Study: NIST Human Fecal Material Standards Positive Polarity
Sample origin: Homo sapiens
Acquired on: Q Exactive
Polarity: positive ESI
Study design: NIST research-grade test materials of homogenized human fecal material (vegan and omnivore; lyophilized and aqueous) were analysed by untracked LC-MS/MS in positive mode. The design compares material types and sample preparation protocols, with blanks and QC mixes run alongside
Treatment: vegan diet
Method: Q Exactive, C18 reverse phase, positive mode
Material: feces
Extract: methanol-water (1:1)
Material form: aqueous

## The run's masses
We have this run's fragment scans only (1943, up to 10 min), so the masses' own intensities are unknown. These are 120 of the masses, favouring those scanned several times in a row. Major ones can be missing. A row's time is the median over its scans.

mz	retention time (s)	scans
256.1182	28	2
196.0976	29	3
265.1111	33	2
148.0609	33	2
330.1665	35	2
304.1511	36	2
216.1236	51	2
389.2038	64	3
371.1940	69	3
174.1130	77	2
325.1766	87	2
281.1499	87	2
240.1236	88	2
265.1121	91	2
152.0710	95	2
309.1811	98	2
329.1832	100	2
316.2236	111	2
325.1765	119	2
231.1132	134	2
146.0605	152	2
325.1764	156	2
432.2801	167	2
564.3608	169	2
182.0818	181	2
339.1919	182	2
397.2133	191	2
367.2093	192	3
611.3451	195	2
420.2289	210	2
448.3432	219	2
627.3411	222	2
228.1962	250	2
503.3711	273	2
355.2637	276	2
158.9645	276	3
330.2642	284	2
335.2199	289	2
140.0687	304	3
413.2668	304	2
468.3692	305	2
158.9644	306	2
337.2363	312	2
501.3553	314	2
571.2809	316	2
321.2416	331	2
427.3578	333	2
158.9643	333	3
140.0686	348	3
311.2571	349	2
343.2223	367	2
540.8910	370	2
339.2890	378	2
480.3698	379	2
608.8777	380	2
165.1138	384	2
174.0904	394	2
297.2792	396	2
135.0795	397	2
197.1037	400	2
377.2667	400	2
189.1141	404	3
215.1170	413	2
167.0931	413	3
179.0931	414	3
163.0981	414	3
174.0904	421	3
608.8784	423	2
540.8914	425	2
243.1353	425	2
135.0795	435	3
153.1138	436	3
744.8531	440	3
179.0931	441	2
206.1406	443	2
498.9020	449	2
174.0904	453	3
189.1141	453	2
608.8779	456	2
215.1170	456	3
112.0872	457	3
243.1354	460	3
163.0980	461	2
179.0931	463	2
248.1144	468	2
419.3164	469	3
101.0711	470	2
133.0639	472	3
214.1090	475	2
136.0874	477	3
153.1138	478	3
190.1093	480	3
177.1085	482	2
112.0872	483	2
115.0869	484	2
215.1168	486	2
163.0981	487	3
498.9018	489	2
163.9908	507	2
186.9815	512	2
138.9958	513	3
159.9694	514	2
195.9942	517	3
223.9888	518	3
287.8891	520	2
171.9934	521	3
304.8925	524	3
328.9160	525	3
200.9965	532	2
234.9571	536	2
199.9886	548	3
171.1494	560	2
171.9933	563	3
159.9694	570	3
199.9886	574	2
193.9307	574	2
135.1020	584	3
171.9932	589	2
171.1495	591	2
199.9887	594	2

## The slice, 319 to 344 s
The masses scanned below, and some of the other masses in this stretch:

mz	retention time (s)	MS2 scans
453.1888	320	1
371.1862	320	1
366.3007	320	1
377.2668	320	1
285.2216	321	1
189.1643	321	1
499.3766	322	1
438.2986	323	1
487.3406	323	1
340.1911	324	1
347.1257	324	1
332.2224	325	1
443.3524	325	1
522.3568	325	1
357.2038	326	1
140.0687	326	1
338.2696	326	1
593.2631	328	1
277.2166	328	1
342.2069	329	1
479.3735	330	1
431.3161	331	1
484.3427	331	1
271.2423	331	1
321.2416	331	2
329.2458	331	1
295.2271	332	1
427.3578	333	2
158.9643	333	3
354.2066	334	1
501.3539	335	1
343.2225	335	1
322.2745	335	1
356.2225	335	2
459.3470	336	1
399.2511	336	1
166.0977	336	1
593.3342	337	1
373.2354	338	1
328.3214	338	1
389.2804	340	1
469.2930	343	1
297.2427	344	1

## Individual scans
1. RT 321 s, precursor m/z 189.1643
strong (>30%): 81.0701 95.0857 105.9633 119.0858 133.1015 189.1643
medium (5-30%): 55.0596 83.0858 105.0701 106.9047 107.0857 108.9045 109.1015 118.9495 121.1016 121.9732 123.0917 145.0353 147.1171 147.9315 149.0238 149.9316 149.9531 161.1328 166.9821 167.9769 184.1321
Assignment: Ion formula C14H21+; adduct and structure open.
Peak assignments: m/z 81.0701 C6H9+; m/z 83.0858 C6H11+; m/z 95.0857 C7H11+ (loss of C7H10); m/z 105.0701 C8H9+ (loss of C6H12); m/z 107.0857 C8H11+ (loss of C6H10); m/z 109.1015 C8H13+ (loss of C6H8); m/z 119.0858 C9H11+ (loss of C5H10); m/z 121.1016 C9H13+ (loss of C5H8); m/z 133.1015 C10H13+ (loss of C4H8); m/z 147.1171 C11H15+ (loss of C3H6); m/z 161.1328 C12H17+ (loss of C2H4); m/z 189.1643 precursor

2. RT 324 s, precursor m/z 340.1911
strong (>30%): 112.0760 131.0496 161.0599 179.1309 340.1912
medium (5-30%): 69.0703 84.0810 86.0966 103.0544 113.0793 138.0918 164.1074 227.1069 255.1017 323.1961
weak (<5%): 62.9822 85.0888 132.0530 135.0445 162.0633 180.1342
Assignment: Ion formula C21H26NO3+; adduct and structure open. Likely class: Benzodioxoles.
Peak assignments: m/z 69.0703 C5H9+; m/z 84.0810 C5H10N+; m/z 86.0966 C5H12N+; m/z 103.0544 C8H7+; m/z 112.0760 C6H10NO+; m/z 131.0496 C9H7O+; m/z 135.0445 C8H7O2+; m/z 138.0918 C8H12NO+; m/z 161.0599 C10H9O2+; m/z 164.1074 C10H14NO+; m/z 179.1309 C11H17NO+•; m/z 227.1069 C15H15O2+; m/z 255.1017 C16H15O3+ (loss of C5H11N); m/z 340.1912 precursor

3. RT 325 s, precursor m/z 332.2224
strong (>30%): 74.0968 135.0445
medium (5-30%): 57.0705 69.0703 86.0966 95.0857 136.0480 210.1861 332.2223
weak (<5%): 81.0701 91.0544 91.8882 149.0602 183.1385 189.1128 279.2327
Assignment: Ion formula C20H30NO3+; adduct and structure open. Likely class: Benzodioxoles.
Peak assignments: m/z 57.0705 C4H9+; m/z 69.0703 C5H9+; m/z 74.0968 C4H12N+; m/z 81.0701 C6H9+; m/z 86.0966 C5H12N+; m/z 91.0544 C7H7+; m/z 95.0857 C7H11+; m/z 135.0445 C8H7O2+; m/z 210.1861 C13H24NO+; m/z 332.2223 precursor

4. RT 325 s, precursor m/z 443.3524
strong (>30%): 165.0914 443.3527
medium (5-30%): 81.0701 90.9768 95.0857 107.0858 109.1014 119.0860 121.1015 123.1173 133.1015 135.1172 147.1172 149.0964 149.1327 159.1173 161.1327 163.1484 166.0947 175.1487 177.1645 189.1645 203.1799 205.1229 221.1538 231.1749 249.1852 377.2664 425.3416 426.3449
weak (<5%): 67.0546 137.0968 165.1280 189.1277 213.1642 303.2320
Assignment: Likely formula C29H46O3 ([M+H]+, ion C29H47O3+).
Peak assignments: m/z 67.0546 C5H7+; m/z 81.0701 C6H9+; m/z 95.0857 C7H11+; m/z 107.0858 C8H11+; m/z 109.1014 C8H13+; m/z 119.0860 C9H11+; m/z 121.1015 C9H13+; m/z 123.1173 C9H15+; m/z 133.1015 C10H13+; m/z 135.1172 C10H15+; m/z 137.0968 C9H13O+; m/z 147.1172 C11H15+; m/z 149.0964 C10H13O+; m/z 149.1327 C11H17+; m/z 159.1173 C12H15+; m/z 161.1327 C12H17+; m/z 163.1484 C12H19+; m/z 165.0914 C10H13O2+; m/z 165.1280 C11H17O+; m/z 175.1487 C13H19+; m/z 177.1645 C13H21+; m/z 189.1277 C13H17O+; m/z 189.1645 C14H21+; m/z 203.1799 C15H23+; m/z 205.1229 C13H17O2+; m/z 213.1642 C16H21+; m/z 221.1538 C14H21O2+; m/z 231.1749 C16H23O+; m/z 249.1852 C16H25O2+; m/z 303.2320 C20H31O2+; m/z 425.3416 C29H45O2+ (loss of H2O); m/z 443.3527 precursor

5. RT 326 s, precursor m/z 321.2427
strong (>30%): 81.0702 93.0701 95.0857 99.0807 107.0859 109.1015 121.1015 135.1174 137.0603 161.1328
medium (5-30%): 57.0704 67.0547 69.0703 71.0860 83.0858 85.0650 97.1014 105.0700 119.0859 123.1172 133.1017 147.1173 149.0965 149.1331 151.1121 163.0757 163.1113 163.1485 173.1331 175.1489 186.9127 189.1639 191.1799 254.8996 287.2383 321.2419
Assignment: Likely formula C20H32O3 ([M+H]+, ion C20H33O3+).
Peak assignments: m/z 57.0704 C4H9+; m/z 67.0547 C5H7+; m/z 69.0703 C5H9+; m/z 71.0860 C5H11+; m/z 81.0702 C6H9+; m/z 83.0858 C6H11+; m/z 85.0650 C5H9O+; m/z 93.0701 C7H9+; m/z 95.0857 C7H11+; m/z 97.1014 C7H13+; m/z 99.0807 C6H11O+; m/z 105.0700 C8H9+; m/z 107.0859 C8H11+; m/z 109.1015 C8H13+; m/z 119.0859 C9H11+; m/z 121.1015 C9H13+; m/z 123.1172 C9H15+; m/z 133.1017 C10H13+; m/z 135.1174 C10H15+; m/z 137.0603 C8H9O2+; m/z 147.1173 C11H15+; m/z 149.0965 C10H13O+; m/z 149.1331 C11H17+; m/z 151.1121 C10H15O+; m/z 161.1328 C12H17+; m/z 163.0757 C10H11O2+; m/z 163.1113 C11H15O+; m/z 163.1485 C12H19+; m/z 173.1331 C13H17+; m/z 175.1489 C13H19+; m/z 189.1639 C14H21+; m/z 191.1799 C14H23+; m/z 321.2419 precursor

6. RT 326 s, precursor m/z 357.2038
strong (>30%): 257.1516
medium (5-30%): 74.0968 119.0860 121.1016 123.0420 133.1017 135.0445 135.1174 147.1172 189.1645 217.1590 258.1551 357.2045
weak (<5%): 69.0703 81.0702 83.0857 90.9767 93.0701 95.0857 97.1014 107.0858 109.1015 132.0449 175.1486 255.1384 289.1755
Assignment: Likely formula C20H30O4 ([M+Na]+, ion C20H30NaO4+).
Peak assignments: m/z 93.0701 C7H9+; m/z 107.0858 C8H11+; m/z 119.0860 C9H11+; m/z 121.1016 C9H13+; m/z 123.0420 C5H8NaO2+; m/z 133.1017 C10H13+; m/z 135.0445 C8H7O2+; m/z 135.1174 C10H15+; m/z 147.1172 C11H15+; m/z 175.1486 C13H19+; m/z 189.1645 C14H21+; m/z 217.1590 C15H21O+; m/z 255.1384 C17H19O2+; m/z 257.1516 C15H22NaO2+; m/z 357.2045 precursor
Candidates for C20H30O4 [M+Na]+, with the chance of each: 23% CC=C(C)C(=O)OC1C=C(C(=O)O)CCC=C(C)CCCC1(C)C; 8% Lapidine, CC=C(C)C(=O)OC1CC(C)=CC(=O)C2(C)CCC(O)(C(C)C)C12; 69% something else

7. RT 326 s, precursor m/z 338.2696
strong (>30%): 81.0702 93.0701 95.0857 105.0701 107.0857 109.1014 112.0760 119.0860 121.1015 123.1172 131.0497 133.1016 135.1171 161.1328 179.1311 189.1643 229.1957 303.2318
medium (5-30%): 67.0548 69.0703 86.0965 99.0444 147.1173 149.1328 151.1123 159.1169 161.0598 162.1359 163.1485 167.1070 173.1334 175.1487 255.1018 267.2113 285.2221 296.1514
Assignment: Ion formula C20H36NO3+; adduct and structure open.
Peak assignments: m/z 67.0548 C5H7+; m/z 69.0703 C5H9+; m/z 81.0702 C6H9+; m/z 93.0701 C7H9+; m/z 95.0857 C7H11+; m/z 99.0444 C5H7O2+; m/z 105.0701 C8H9+; m/z 107.0857 C8H11+; m/z 109.1014 C8H13+; m/z 119.0860 C9H11+; m/z 121.1015 C9H13+; m/z 123.1172 C9H15+; m/z 131.0497 C9H7O+; m/z 133.1016 C10H13+; m/z 135.1171 C10H15+; m/z 147.1173 C11H15+; m/z 149.1328 C11H17+; m/z 151.1123 C10H15O+; m/z 159.1169 C12H15+; m/z 161.0598 C10H9O2+; m/z 161.1328 C12H17+; m/z 163.1485 C12H19+; m/z 167.1070 C10H15O2+; m/z 173.1334 C13H17+; m/z 175.1487 C13H19+; m/z 179.1311 C11H17NO+•; m/z 189.1643 C14H21+; m/z 229.1957 C17H25+; m/z 267.2113 C20H27+; m/z 285.2221 C20H29O+ (loss of 2 H2O + NH3); m/z 303.2318 C20H31O2+ (loss of H2O + NH3)

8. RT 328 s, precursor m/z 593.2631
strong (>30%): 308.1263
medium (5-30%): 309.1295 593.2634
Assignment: Ion formula C34H38N2NaO6+; adduct and structure open.
Peak assignments: m/z 308.1263 C17H19NNaO3+; m/z 593.2634 precursor

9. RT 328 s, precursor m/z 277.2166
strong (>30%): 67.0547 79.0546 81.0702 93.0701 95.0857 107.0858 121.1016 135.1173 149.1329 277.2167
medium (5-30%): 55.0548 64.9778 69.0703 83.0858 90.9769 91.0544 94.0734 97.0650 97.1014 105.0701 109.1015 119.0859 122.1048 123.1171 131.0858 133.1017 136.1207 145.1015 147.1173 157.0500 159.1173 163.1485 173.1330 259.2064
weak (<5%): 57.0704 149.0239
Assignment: Ion formula C18H29O2+; adduct and structure open. Possibly formed in the source.
Peak assignments: m/z 55.0548 C4H7+; m/z 57.0704 C4H9+; m/z 67.0547 C5H7+; m/z 69.0703 C5H9+; m/z 79.0546 C6H7+; m/z 81.0702 C6H9+; m/z 83.0858 C6H11+; m/z 91.0544 C7H7+; m/z 93.0701 C7H9+; m/z 95.0857 C7H11+; m/z 97.0650 C6H9O+; m/z 97.1014 C7H13+; m/z 105.0701 C8H9+; m/z 107.0858 C8H11+; m/z 109.1015 C8H13+; m/z 119.0859 C9H11+; m/z 121.1016 C9H13+; m/z 123.1171 C9H15+; m/z 131.0858 C10H11+; m/z 133.1017 C10H13+; m/z 135.1173 C10H15+; m/z 145.1015 C11H13+; m/z 147.1173 C11H15+; m/z 149.1329 C11H17+; m/z 159.1173 C12H15+; m/z 163.1485 C12H19+; m/z 173.1330 C13H17+; m/z 259.2064 C18H27O+ (loss of H2O); m/z 277.2167 precursor

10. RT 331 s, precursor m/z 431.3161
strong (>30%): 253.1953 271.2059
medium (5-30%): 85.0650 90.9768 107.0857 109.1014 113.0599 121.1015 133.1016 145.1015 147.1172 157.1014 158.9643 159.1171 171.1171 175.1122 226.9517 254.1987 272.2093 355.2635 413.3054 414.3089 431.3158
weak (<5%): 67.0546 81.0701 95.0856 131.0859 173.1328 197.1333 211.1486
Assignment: Ion formula C27H43O4+; adduct and structure open. Likely class: Steroids and steroid derivatives.
Peak assignments: m/z 67.0546 C5H7+; m/z 85.0650 C5H9O+; m/z 107.0857 C8H11+; m/z 109.1014 C8H13+; m/z 113.0599 C6H9O2+; m/z 121.1015 C9H13+; m/z 133.1016 C10H13+; m/z 145.1015 C11H13+; m/z 147.1172 C11H15+; m/z 157.1014 C12H13+; m/z 159.1171 C12H15+; m/z 171.1171 C13H15+; m/z 175.1122 C12H15O+; m/z 197.1333 C15H17+; m/z 253.1953 C19H25+; m/z 271.2059 C19H27O+; m/z 355.2635 C24H35O2+ (loss of C3H8O2); m/z 413.3054 C27H41O3+ (loss of H2O); m/z 431.3158 precursor

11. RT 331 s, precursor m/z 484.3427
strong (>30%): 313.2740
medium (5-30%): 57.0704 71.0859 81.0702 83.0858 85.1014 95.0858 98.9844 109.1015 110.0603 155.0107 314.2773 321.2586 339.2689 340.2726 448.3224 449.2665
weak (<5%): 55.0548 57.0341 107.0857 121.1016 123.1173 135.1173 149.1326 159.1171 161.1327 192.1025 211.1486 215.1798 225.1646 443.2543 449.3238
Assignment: Best ion formula, uncertain: C30H46NO4+. This scan alone may not settle the call.
Peak assignments: m/z 57.0704 C4H9+; m/z 71.0859 C5H11+; m/z 81.0702 C6H9+; m/z 83.0858 C6H11+; m/z 85.1014 C6H13+; m/z 95.0858 C7H11+; m/z 109.1015 C8H13+; m/z 110.0603 C6H8NO+; m/z 135.1173 C10H15+; m/z 159.1171 C12H15+; m/z 192.1025 C11H14NO2+; m/z 313.2740 C19H37O3+; m/z 321.2586 C24H33+; m/z 339.2689 C24H35O+; m/z 448.3224 C30H42NO2+ (loss of 2 H2O)

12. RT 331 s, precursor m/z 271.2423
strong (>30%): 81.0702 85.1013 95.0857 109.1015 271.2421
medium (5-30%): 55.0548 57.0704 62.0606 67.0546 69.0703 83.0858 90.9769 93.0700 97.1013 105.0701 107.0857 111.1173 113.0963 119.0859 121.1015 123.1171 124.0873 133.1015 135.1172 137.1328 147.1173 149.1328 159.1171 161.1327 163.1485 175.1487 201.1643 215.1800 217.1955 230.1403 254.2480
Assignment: Ion formula C20H31+; adduct and structure open.
Peak assignments: m/z 55.0548 C4H7+; m/z 57.0704 C4H9+; m/z 67.0546 C5H7+; m/z 69.0703 C5H9+; m/z 81.0702 C6H9+; m/z 83.0858 C6H11+; m/z 85.1013 C6H13+; m/z 93.0700 C7H9+; m/z 95.0857 C7H11+; m/z 97.1013 C7H13+; m/z 105.0701 C8H9+; m/z 107.0857 C8H11+; m/z 109.1015 C8H13+; m/z 111.1173 C8H15+; m/z 119.0859 C9H11+; m/z 121.1015 C9H13+; m/z 123.1171 C9H15+; m/z 133.1015 C10H13+; m/z 135.1172 C10H15+; m/z 137.1328 C10H17+; m/z 147.1173 C11H15+; m/z 149.1328 C11H17+; m/z 159.1171 C12H15+; m/z 161.1327 C12H17+; m/z 163.1485 C12H19+; m/z 175.1487 C13H19+ (loss of C7H12); m/z 201.1643 C15H21+ (loss of C5H10); m/z 215.1800 C16H23+ (loss of C4H8); m/z 217.1955 C16H25+ (loss of C4H6); m/z 271.2421 precursor

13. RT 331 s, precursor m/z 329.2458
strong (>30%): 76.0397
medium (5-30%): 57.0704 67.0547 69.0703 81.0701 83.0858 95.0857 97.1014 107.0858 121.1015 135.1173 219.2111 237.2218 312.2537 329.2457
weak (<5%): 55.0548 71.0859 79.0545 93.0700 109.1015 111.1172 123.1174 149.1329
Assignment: Best ion formula, uncertain: C20H34NaO2+. Another ion of the same compound would help confirm this. Much of the strong signal is not assigned to this ion.

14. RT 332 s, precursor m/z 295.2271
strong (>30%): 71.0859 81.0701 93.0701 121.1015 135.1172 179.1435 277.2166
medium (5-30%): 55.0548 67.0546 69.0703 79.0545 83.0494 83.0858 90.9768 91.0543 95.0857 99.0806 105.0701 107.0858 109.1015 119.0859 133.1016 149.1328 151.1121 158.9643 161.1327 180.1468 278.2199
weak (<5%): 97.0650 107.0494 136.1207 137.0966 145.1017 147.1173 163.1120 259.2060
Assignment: Lipid FA 18:3;O (C18H30O3, [M+H]+), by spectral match. Belongs to fatty acid.
Peak assignments: m/z 55.0548 C4H7+; m/z 67.0546 C5H7+; m/z 69.0703 C5H9+; m/z 71.0859 C5H11+; m/z 79.0545 C6H7+; m/z 81.0701 C6H9+; m/z 83.0494 C5H7O+; m/z 83.0858 C6H11+; m/z 91.0543 C7H7+; m/z 93.0701 C7H9+; m/z 95.0857 C7H11+; m/z 97.0650 C6H9O+; m/z 99.0806 C6H11O+; m/z 105.0701 C8H9+; m/z 107.0494 C7H7O+; m/z 107.0858 C8H11+; m/z 109.1015 C8H13+; m/z 119.0859 C9H11+; m/z 121.1015 C9H13+; m/z 133.1016 C10H13+; m/z 135.1172 C10H15+; m/z 137.0966 C9H13O+; m/z 145.1017 C11H13+; m/z 147.1173 C11H15+; m/z 149.1328 C11H17+; m/z 151.1121 C10H15O+; m/z 161.1327 C12H17+; m/z 163.1120 C11H15O+; m/z 179.1435 C12H19O+; m/z 277.2166 C18H29O2+ (loss of H2O)

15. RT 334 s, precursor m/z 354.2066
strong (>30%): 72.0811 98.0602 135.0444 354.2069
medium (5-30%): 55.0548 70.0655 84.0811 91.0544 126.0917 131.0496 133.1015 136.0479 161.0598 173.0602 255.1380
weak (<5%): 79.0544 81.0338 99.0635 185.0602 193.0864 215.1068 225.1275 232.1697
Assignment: Ion formula C22H28NO3+; adduct and structure open. Likely class: Benzodioxoles.
Peak assignments: m/z 55.0548 C4H7+; m/z 70.0655 C4H8N+; m/z 72.0811 C4H10N+; m/z 79.0544 C6H7+; m/z 84.0811 C5H10N+; m/z 91.0544 C7H7+; m/z 98.0602 C5H8NO+; m/z 126.0917 C7H12NO+; m/z 131.0496 C9H7O+; m/z 133.1015 C10H13+; m/z 135.0444 C8H7O2+; m/z 161.0598 C10H9O2+; m/z 173.0602 C11H9O2+; m/z 185.0602 C12H9O2+; m/z 215.1068 C14H15O2+; m/z 232.1697 C15H22NO+; m/z 255.1380 C17H19O2+ (loss of C5H9NO); m/z 354.2069 precursor

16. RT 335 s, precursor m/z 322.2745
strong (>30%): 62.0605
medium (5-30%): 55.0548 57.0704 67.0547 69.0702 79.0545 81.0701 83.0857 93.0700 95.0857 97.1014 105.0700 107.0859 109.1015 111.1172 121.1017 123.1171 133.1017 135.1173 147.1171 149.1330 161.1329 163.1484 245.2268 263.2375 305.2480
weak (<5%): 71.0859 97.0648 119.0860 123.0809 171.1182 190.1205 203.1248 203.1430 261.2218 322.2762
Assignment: NAE 18:3, C20H35NO2, [M+H]+; N-acylethanolamine by its class-specific fragments. Double-bond position and branching are not determined.
Peak assignments: m/z 55.0548 C4H7+; m/z 57.0704 C4H9+; m/z 62.0605 C2H8NO+; m/z 67.0547 C5H7+; m/z 69.0702 C5H9+; m/z 71.0859 C5H11+; m/z 79.0545 C6H7+; m/z 81.0701 C6H9+; m/z 83.0857 C6H11+; m/z 93.0700 C7H9+; m/z 95.0857 C7H11+; m/z 97.1014 C7H13+; m/z 105.0700 C8H9+; m/z 107.0859 C8H11+; m/z 109.1015 C8H13+; m/z 111.1172 C8H15+; m/z 119.0860 C9H11+; m/z 121.1017 C9H13+; m/z 123.0809 C8H11O+; m/z 123.1171 C9H15+; m/z 133.1017 C10H13+; m/z 135.1173 C10H15+; m/z 147.1171 C11H15+; m/z 149.1330 C11H17+; m/z 161.1329 C12H17+; m/z 163.1484 C12H19+; m/z 245.2268 C18H29+ (loss of C2H7NO2); m/z 261.2218 C18H29O+ (loss of C2H7NO); m/z 263.2375 C18H31O+ (loss of C2H5NO); m/z 305.2480 C20H33O2+ (loss of NH3); m/z 322.2762 precursor

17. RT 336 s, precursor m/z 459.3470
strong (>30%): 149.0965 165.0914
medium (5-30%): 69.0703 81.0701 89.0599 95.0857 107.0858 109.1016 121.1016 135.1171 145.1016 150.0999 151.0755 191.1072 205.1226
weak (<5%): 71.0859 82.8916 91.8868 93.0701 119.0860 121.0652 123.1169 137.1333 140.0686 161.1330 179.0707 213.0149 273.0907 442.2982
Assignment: Ion formula C29H47O4+; adduct and structure open. This scan alone may not settle the call.
Peak assignments: m/z 69.0703 C5H9+; m/z 71.0859 C5H11+; m/z 81.0701 C6H9+; m/z 93.0701 C7H9+; m/z 95.0857 C7H11+; m/z 107.0858 C8H11+; m/z 109.1016 C8H13+; m/z 119.0860 C9H11+; m/z 121.1016 C9H13+; m/z 123.1169 C9H15+; m/z 135.1171 C10H15+; m/z 145.1016 C11H13+; m/z 149.0965 C10H13O+; m/z 151.0755 C9H11O2+; m/z 165.0914 C10H13O2+; m/z 179.0707 C10H11O3+; m/z 191.1072 C12H15O2+; m/z 205.1226 C13H17O2+

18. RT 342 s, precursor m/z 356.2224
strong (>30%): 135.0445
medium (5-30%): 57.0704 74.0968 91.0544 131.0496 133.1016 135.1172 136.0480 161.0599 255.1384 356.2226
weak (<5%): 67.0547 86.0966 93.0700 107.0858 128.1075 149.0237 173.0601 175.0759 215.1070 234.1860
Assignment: Ion formula C22H30NO3+; adduct and structure open. Likely class: Benzodioxoles.
Peak assignments: m/z 57.0704 C4H9+; m/z 67.0547 C5H7+; m/z 74.0968 C4H12N+; m/z 86.0966 C5H12N+; m/z 91.0544 C7H7+; m/z 107.0858 C8H11+; m/z 131.0496 C9H7O+; m/z 133.1016 C10H13+; m/z 135.0445 C8H7O2+; m/z 135.1172 C10H15+; m/z 161.0599 C10H9O2+; m/z 173.0601 C11H9O2+; m/z 175.0759 C11H11O2+; m/z 255.1384 C17H19O2+; m/z 356.2226 precursor

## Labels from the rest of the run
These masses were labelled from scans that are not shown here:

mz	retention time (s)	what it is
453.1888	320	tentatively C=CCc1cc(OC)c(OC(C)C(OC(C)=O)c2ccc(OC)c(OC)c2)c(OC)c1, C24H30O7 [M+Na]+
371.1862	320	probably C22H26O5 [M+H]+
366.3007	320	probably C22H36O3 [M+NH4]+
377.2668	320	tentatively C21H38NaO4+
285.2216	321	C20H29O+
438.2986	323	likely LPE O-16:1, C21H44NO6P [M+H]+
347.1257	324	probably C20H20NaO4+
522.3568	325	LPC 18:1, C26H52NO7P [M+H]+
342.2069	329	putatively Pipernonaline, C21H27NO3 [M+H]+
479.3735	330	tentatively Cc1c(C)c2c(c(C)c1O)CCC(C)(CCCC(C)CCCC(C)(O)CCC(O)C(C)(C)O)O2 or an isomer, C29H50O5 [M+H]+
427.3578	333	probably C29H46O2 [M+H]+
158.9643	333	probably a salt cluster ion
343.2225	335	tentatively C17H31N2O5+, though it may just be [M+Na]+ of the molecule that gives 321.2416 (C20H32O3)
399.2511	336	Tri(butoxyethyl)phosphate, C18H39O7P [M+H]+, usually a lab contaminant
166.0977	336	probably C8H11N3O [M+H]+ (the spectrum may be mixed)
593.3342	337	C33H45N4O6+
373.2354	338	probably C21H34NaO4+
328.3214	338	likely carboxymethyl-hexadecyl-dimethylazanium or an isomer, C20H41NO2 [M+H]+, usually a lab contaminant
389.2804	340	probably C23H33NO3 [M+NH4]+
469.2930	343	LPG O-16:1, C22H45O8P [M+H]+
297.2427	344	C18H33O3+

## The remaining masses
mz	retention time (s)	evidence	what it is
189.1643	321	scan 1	C14H21+
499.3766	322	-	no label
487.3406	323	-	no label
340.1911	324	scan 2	C21H26NO3+
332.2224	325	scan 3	C20H30NO3+
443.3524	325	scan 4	probably C29H46O3 [M+H]+
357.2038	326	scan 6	probably C20H30O4 [M+Na]+
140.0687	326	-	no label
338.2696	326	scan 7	C20H36NO3+
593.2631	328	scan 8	C34H38N2NaO6+
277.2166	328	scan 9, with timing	probably [M+H-H2O]+ of the molecule that gives 295.2271 (putatively FA 18:3;O)
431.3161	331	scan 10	C27H43O4+
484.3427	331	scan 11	tentatively C30H46NO4+
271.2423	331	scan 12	C20H31+
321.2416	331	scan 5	probably C20H32O3 [M+H]+
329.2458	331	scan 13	tentatively C20H34NaO2+ (the spectrum may be mixed)
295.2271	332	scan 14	putatively FA 18:3;O, C18H30O3 [M+H]+
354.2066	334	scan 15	C22H28NO3+
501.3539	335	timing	probably [M+Na]+ of the molecule that gives 479.3735 (C29H50O5)
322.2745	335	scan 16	NAE 18:3, C20H35NO2 [M+H]+
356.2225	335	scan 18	C22H30NO3+
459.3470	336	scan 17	probably C29H47O4+

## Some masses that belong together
- At 330 s, 2 masses probably come from one molecule, tentatively Cc1c(C)c2c(c(C)c1O)CCC(C)(CCCC(C)CCCC(C)(O)CCC(O)C(C)(C)O)O2 or an isomer (C29H50O5): 479.3735 [M+H]+ and 501.3539 [M+Na]+.
- At 332 s, 2 masses probably come from one molecule, putatively FA 18:3;O (C18H30O3): 295.2271 [M+H]+ and 277.2166 [M+H-H2O]+.